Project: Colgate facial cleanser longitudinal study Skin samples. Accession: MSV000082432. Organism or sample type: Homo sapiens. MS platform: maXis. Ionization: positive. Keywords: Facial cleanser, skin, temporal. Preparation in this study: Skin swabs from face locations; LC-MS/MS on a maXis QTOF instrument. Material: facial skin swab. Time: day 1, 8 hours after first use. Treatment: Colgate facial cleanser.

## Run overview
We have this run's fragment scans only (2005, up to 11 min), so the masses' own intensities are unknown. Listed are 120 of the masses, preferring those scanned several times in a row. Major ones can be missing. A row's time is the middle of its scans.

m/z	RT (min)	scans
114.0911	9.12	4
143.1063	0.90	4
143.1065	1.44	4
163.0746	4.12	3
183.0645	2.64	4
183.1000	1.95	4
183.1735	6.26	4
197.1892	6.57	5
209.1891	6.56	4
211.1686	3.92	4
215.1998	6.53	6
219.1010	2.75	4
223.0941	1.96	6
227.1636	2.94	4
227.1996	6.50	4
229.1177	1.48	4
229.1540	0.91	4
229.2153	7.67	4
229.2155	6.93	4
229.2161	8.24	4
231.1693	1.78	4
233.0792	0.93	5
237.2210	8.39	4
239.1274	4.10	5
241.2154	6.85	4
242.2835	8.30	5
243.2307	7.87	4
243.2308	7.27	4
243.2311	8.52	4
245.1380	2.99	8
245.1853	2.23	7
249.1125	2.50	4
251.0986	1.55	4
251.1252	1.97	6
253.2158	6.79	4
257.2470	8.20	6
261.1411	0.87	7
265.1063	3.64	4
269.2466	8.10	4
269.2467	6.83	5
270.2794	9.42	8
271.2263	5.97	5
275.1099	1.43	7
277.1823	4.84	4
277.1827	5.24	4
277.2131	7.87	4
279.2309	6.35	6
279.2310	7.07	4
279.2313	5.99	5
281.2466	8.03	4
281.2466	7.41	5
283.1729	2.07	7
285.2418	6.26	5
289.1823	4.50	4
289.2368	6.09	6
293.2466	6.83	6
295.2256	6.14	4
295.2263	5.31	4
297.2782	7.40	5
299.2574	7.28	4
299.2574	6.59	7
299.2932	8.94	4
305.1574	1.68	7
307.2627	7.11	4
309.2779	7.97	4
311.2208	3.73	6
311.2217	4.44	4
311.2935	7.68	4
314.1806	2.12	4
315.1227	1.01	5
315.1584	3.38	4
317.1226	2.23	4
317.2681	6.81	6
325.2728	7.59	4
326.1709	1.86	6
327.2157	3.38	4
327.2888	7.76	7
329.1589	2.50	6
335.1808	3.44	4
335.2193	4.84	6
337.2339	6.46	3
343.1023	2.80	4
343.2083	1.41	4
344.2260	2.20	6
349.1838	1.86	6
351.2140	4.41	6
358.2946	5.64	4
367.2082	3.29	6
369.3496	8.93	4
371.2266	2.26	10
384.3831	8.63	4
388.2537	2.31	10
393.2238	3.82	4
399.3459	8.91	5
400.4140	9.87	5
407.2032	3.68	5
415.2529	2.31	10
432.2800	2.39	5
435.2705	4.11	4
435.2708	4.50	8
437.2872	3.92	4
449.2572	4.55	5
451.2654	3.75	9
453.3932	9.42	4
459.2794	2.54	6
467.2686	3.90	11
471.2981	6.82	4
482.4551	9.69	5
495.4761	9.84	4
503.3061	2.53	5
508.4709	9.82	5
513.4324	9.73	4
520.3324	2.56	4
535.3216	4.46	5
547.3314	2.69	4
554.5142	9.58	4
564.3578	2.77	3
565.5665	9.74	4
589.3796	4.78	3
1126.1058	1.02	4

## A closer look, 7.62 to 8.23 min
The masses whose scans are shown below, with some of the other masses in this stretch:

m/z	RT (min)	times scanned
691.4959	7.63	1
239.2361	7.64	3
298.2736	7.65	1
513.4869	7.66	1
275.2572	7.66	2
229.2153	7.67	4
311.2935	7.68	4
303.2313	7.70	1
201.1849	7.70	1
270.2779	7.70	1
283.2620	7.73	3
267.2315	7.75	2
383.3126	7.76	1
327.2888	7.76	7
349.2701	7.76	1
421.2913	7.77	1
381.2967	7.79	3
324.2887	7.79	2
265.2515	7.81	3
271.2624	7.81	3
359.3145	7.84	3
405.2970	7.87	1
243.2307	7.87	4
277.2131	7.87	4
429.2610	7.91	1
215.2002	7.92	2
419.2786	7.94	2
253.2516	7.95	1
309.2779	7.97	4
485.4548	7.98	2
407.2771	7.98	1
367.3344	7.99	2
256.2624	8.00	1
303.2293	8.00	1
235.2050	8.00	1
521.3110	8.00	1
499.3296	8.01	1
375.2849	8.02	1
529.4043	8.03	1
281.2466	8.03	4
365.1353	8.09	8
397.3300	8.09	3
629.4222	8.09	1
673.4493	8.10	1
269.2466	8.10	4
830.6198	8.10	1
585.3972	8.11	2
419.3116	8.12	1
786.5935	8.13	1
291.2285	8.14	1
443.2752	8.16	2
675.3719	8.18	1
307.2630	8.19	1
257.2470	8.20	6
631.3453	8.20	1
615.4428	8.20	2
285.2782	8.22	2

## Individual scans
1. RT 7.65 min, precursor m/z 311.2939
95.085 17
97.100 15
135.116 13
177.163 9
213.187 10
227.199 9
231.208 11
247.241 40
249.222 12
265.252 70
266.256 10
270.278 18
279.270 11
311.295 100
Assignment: C20H39O2+; most likely C20H38O2 as [M+H]+. No structure assigned. Estimated probability 0.75. Class: Fatty Acyls.
Peak formulas, by exact mass: m/z 95.085 C7H11+ | m/z 97.100 C7H13+ | m/z 135.116 C10H15+ | m/z 227.199 C14H27O2+ (loss of C6H12) | m/z 247.241 C18H31+ | m/z 249.222 C17H29O+ | m/z 265.252 C18H33O+ (loss of C2H6O) | m/z 311.295 C20H39O2+ precursor

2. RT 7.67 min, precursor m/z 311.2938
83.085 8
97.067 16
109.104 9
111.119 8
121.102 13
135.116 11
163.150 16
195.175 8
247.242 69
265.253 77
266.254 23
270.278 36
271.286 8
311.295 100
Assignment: C20H39O2+; most likely C20H38O2 as [M+H]+. No structure assigned. Estimated probability 0.92. Class: Fatty Acyls.
Peak formulas, by exact mass: m/z 83.085 C6H11+ | m/z 121.102 C9H13+ | m/z 135.116 C10H15+ | m/z 195.175 C13H23O+ | m/z 247.242 C18H31+ | m/z 265.253 C18H33O+ (loss of C2H6O) | m/z 311.295 C20H39O2+ precursor

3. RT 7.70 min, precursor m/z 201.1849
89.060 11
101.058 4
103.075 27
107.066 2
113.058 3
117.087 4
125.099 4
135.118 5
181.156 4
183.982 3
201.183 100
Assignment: Composition C12H25O2+; not identified further. Possibly formed in the source. Estimated probability 0.95.
Peak formulas, by exact mass: m/z 101.058 C5H9O2+ | m/z 103.075 C5H11O2+ (loss of C7H14) | m/z 201.183 C12H25O2+ precursor

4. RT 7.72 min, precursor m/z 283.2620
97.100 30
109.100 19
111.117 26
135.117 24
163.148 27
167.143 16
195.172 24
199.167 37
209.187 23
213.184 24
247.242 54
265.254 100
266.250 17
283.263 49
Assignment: C18H35O2+; most likely C18H34O2 as [M+H]+. No structure assigned. Estimated probability 0.85.
Peak formulas, by exact mass: m/z 97.100 C7H13+ | m/z 109.100 C8H13+ | m/z 111.117 C8H15+ | m/z 135.117 C10H15+ | m/z 167.143 C11H19O+ | m/z 199.167 C12H23O2+ (loss of C6H12) | m/z 213.184 C13H25O2+ (loss of C5H10) | m/z 247.242 C18H31+ (loss of 2 H2O) | m/z 265.254 C18H33O+ (loss of H2O) | m/z 283.263 C18H35O2+ precursor

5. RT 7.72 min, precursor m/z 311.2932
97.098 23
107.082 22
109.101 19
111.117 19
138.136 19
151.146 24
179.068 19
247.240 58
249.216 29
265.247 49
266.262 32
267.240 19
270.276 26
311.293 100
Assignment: A weak lead: FA 18:1 ethyl ester, C20H38O2, [M+H]+. Much of the strong signal is not assigned to this ion.

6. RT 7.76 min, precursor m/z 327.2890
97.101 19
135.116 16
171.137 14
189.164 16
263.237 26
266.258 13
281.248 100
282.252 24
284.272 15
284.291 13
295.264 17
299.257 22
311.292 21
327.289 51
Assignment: C20H39O3+; most likely C20H38O3 as [M+H]+. No structure assigned. Estimated probability 0.84.
Peak formulas, by exact mass: m/z 97.101 C7H13+ | m/z 135.116 C10H15+ | m/z 171.137 C10H19O2+ | m/z 263.237 C18H31O+ | m/z 281.248 C18H33O2+ (loss of C2H6O) | m/z 295.264 C19H35O2+ (loss of CH4O) | m/z 299.257 C18H35O3+ (loss of C2H4) | m/z 327.289 C20H39O3+ precursor

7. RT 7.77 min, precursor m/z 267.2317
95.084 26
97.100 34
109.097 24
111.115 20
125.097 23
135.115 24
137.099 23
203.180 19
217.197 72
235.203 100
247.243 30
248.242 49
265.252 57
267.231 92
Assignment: A weak lead: FA 16:2 methyl ester, C17H30O2, [M+H]+.

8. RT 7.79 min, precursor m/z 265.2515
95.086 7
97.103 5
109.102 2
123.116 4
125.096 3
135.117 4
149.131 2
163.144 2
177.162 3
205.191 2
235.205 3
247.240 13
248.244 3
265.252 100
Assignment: Appears at about the same time as scan 4, and together they fit one molecule, C18H34O2, as [M+H]+ there and [M+H-H2O]+ here. So this ion is probably C18H33O+.
Peak formulas, by exact mass: m/z 95.086 C7H11+ | m/z 123.116 C9H15+ | m/z 125.096 C8H13O+ | m/z 135.117 C10H15+ | m/z 149.131 C11H17+ | m/z 177.162 C13H21+ (loss of C5H12O) | m/z 235.205 C16H27O+ (loss of C2H6) | m/z 247.240 C18H31+ (loss of H2O) | m/z 265.252 C18H33O+ precursor

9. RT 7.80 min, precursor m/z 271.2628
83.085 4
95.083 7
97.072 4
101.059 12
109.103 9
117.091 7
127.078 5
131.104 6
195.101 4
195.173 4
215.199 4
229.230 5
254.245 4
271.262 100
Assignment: C17H35O2+; most likely C17H34O2 as [M+H]+. No structure assigned.

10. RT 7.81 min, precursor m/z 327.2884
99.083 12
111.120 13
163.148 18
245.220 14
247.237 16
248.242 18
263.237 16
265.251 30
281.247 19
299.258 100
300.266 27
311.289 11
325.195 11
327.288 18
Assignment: C20H39O3+; most likely C20H38O3 as [M+H]+. No structure assigned. Estimated probability 0.80.
Peak formulas, by exact mass: m/z 163.148 C12H19+ | m/z 263.237 C18H31O+ | m/z 265.251 C18H33O+ (loss of C2H6O2) | m/z 281.247 C18H33O2+ (loss of C2H6O) | m/z 299.258 C18H35O3+ (loss of C2H4) | m/z 327.288 C20H39O3+ precursor

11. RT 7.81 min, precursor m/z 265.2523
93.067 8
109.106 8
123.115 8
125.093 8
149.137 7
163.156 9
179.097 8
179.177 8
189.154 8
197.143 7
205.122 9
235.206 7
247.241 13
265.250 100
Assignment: Elutes with scan 4, and together they fit one molecule, C18H34O2, as [M+H]+ there and [M+H-H2O]+ here. The ion is then C18H33O+.

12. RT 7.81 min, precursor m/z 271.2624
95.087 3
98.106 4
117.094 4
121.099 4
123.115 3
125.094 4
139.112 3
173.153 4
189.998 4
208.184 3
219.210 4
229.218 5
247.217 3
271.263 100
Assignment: Composition C17H35O2+; not identified further. This scan alone may not settle the call.

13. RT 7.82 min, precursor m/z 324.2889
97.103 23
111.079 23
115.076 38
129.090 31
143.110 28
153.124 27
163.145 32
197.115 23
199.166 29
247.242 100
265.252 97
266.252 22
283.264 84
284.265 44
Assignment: Composition C20H38NO2+; not identified further. Much of the strong signal is not assigned to this ion.

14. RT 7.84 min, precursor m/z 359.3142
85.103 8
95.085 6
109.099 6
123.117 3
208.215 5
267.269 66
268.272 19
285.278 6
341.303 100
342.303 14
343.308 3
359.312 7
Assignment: A weak lead: MG 18:0, C21H42O4, [M+H]+. This scan alone may not settle the call. Estimated probability 0.64.
Peak formulas, by exact mass: m/z 95.085 C7H11+ | m/z 267.269 C18H35O+ (loss of C3H8O3) | m/z 285.278 C18H37O2+ (loss of C3H6O2) | m/z 341.303 C21H41O3+ (loss of H2O) | m/z 359.312 C21H43O4+ precursor

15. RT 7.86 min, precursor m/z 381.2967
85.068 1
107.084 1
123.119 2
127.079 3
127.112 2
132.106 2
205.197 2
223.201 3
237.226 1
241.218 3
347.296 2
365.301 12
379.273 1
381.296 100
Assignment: Elutes with scan 14, and the two masses fit one molecule, C21H42O4, as [M+H]+ there and [M+Na]+ here. That would make the ion C21H42NaO4+.

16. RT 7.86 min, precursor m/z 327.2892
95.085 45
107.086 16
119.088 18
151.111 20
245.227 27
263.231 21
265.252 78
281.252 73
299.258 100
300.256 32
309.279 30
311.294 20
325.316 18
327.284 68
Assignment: Mass differences fit H2O to 309.279, C2H4 to 299.258. Fragments with one fitting formula: 107.086 C8H11+, 95.085 C7H11+. No formula scored well. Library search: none.

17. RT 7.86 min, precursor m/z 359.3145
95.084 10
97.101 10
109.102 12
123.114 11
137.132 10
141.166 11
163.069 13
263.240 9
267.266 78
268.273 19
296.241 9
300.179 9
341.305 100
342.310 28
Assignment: A weak lead: MG 18:0, C21H42O4, [M+H]+. Estimated probability 0.66.
Peak formulas, by exact mass: m/z 95.084 C7H11+ | m/z 97.101 C7H13+ | m/z 109.102 C8H13+ | m/z 137.132 C10H17+ | m/z 267.266 C18H35O+ (loss of C3H8O3) | m/z 341.305 C21H41O3+ (loss of H2O)

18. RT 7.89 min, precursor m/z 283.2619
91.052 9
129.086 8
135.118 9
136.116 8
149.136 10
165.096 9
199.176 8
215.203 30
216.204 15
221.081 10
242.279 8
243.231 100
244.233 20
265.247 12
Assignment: C18H35O2+; most likely C18H34O2 as [M+H]+. No structure assigned. Estimated probability 0.71. Class: Fatty Acyls.
Peak formulas, by exact mass: m/z 243.231 C15H31O2+ (loss of C3H4)

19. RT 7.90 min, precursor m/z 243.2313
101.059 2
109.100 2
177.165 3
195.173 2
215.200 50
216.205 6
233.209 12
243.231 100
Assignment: C15H31O2+; most likely C15H30O2 as [M+H]+. No structure assigned. Estimated probability 0.96. Class: Fatty Acyls.
Structure candidates for C15H30O2 [M+H]+, most likely first: Ethyl tridecanoate, CCCCCCCCCCCCC(=O)OCC 23% | not listed 77%
Peak formulas, by exact mass: m/z 109.100 C8H13+ | m/z 177.165 C13H21+ | m/z 215.200 C13H27O2+ (loss of C2H4) | m/z 243.231 C15H31O2+ precursor

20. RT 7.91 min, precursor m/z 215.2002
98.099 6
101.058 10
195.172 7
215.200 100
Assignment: C13H27O2+; most likely C13H26O2 as [M+H]+. No structure assigned.

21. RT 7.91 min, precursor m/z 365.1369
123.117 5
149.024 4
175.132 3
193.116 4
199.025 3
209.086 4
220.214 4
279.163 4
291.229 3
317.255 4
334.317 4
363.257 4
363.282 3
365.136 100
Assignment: Best ion formula, uncertain: C20H22NaO5+. This scan alone may not settle the call.

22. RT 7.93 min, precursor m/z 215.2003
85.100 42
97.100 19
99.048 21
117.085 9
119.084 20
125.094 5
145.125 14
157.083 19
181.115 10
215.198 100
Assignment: Fragments with one fitting formula: 97.100 C7H13+, 85.100 C6H13+. No formula scored well. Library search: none.

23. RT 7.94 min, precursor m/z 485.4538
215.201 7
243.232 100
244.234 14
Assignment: The ion at 243.232 would be the monomer if this is a proton-bound dimer. Tentative formulas, best first: C30H61O4+, score 0.35. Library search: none.

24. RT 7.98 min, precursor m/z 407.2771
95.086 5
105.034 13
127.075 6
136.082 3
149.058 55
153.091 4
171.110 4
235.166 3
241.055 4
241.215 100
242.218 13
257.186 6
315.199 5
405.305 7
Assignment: Best ion formula, uncertain: C24H39O5+. Estimated probability 0.60.
Peak formulas, by exact mass: m/z 95.086 C7H11+ | m/z 105.034 C7H5O+ | m/z 127.075 C7H11O2+ | m/z 149.058 C9H9O2+ | m/z 153.091 C9H13O2+ | m/z 241.215 C15H29O2+

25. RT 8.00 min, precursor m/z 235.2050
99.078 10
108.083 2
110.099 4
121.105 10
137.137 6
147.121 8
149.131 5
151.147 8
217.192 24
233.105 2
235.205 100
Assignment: Composition C16H27O+; not identified further. Possibly formed in the source.

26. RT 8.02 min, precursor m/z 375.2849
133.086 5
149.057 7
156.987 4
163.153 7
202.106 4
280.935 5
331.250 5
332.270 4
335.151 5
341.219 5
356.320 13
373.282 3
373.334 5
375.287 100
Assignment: Best ion formula, uncertain: C22H40NaO3+. Another ion of the same compound would help confirm this.

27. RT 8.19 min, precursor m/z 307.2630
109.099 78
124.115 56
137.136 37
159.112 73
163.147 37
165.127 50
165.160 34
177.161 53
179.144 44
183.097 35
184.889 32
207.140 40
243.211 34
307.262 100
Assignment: Best ion formula, uncertain: C18H36NaO2+. Another ion of the same compound would help confirm this.

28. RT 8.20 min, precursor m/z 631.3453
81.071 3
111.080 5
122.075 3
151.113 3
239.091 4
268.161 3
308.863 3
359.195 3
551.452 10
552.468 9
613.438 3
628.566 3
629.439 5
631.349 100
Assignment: Fragments with one fitting formula: 81.071 C6H9+. No formula scored well. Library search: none.

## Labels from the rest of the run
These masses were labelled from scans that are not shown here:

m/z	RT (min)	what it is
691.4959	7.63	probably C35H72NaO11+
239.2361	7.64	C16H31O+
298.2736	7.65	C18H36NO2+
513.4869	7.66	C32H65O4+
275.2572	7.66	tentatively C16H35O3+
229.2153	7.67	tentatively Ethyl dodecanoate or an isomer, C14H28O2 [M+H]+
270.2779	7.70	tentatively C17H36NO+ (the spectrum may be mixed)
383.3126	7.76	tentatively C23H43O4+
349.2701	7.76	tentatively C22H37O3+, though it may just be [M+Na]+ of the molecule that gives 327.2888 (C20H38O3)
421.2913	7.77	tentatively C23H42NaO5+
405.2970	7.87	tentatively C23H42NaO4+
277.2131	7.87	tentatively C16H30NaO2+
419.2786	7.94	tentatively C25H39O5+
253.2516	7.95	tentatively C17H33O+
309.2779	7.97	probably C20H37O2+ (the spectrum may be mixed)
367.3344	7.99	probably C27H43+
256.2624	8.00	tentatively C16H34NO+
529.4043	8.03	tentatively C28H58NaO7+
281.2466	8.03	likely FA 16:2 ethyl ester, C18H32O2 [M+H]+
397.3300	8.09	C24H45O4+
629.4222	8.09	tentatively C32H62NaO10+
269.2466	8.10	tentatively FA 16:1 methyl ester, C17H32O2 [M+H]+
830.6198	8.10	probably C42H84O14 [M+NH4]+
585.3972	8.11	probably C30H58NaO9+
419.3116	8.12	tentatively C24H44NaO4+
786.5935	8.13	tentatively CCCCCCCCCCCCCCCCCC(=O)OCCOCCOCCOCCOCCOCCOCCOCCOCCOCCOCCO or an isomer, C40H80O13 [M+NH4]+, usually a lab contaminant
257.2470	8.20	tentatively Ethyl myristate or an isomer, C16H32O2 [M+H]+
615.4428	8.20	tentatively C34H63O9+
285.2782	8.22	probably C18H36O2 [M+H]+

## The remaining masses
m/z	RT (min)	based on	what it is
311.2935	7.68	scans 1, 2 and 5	tentatively FA 18:1 ethyl ester, C20H38O2 [M+H]+ (the spectrum may be mixed)
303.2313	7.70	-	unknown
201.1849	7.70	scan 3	probably C12H25O2+
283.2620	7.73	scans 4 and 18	probably C18H34O2 [M+H]+
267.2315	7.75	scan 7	tentatively FA 16:2 methyl ester, C17H30O2 [M+H]+
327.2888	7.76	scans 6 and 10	probably C20H38O3 [M+H]+
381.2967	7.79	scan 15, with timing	probably [M+Na]+ of the molecule that gives 359.3145 (tentatively MG 18:0)
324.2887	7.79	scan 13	probably C20H38NO2+ (the spectrum may be mixed)
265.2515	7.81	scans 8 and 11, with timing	probably [M+H-H2O]+ of the molecule that gives 283.2620 (C18H34O2)
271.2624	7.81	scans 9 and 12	probably C17H34O2 [M+H]+
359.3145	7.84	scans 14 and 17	tentatively MG 18:0, C21H42O4 [M+H]+
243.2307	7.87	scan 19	probably C15H30O2 [M+H]+
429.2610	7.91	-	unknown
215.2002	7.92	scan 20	probably C13H26O2 [M+H]+
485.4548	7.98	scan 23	unknown
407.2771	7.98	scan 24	tentatively C24H39O5+
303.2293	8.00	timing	probably [M+Na]+ of the molecule that gives 281.2466 (likely FA 16:2 ethyl ester)
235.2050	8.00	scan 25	probably C16H27O+
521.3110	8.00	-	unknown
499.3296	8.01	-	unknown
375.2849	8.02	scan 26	tentatively C22H40NaO3+
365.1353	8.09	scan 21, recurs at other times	tentatively C20H22NaO5+ (perhaps background, or a peak's tail)
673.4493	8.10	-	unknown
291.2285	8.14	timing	probably [M+Na]+ of the molecule that gives 269.2466 (tentatively FA 16:1 methyl ester)
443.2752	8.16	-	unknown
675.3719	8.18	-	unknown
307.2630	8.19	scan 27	tentatively C18H36NaO2+
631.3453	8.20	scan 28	unknown

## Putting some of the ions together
- At 7.73 min, 2 masses probably come from one molecule, C18H34O2: 283.2620 [M+H]+ and 265.2515 [M+H-H2O]+.
- At 7.84 min, 2 masses probably come from one molecule, tentatively MG 18:0 (C21H42O4): 359.3145 [M+H]+ and 381.2967 [M+Na]+.
- At 8.03 min, 2 masses probably come from one molecule, likely FA 16:2 ethyl ester (C18H32O2): 281.2466 [M+H]+ and 303.2293 [M+Na]+.
- At 8.10 min, 2 masses probably come from one molecule, tentatively FA 16:1 methyl ester (C17H32O2): 269.2466 [M+H]+ and 291.2285 [M+Na]+.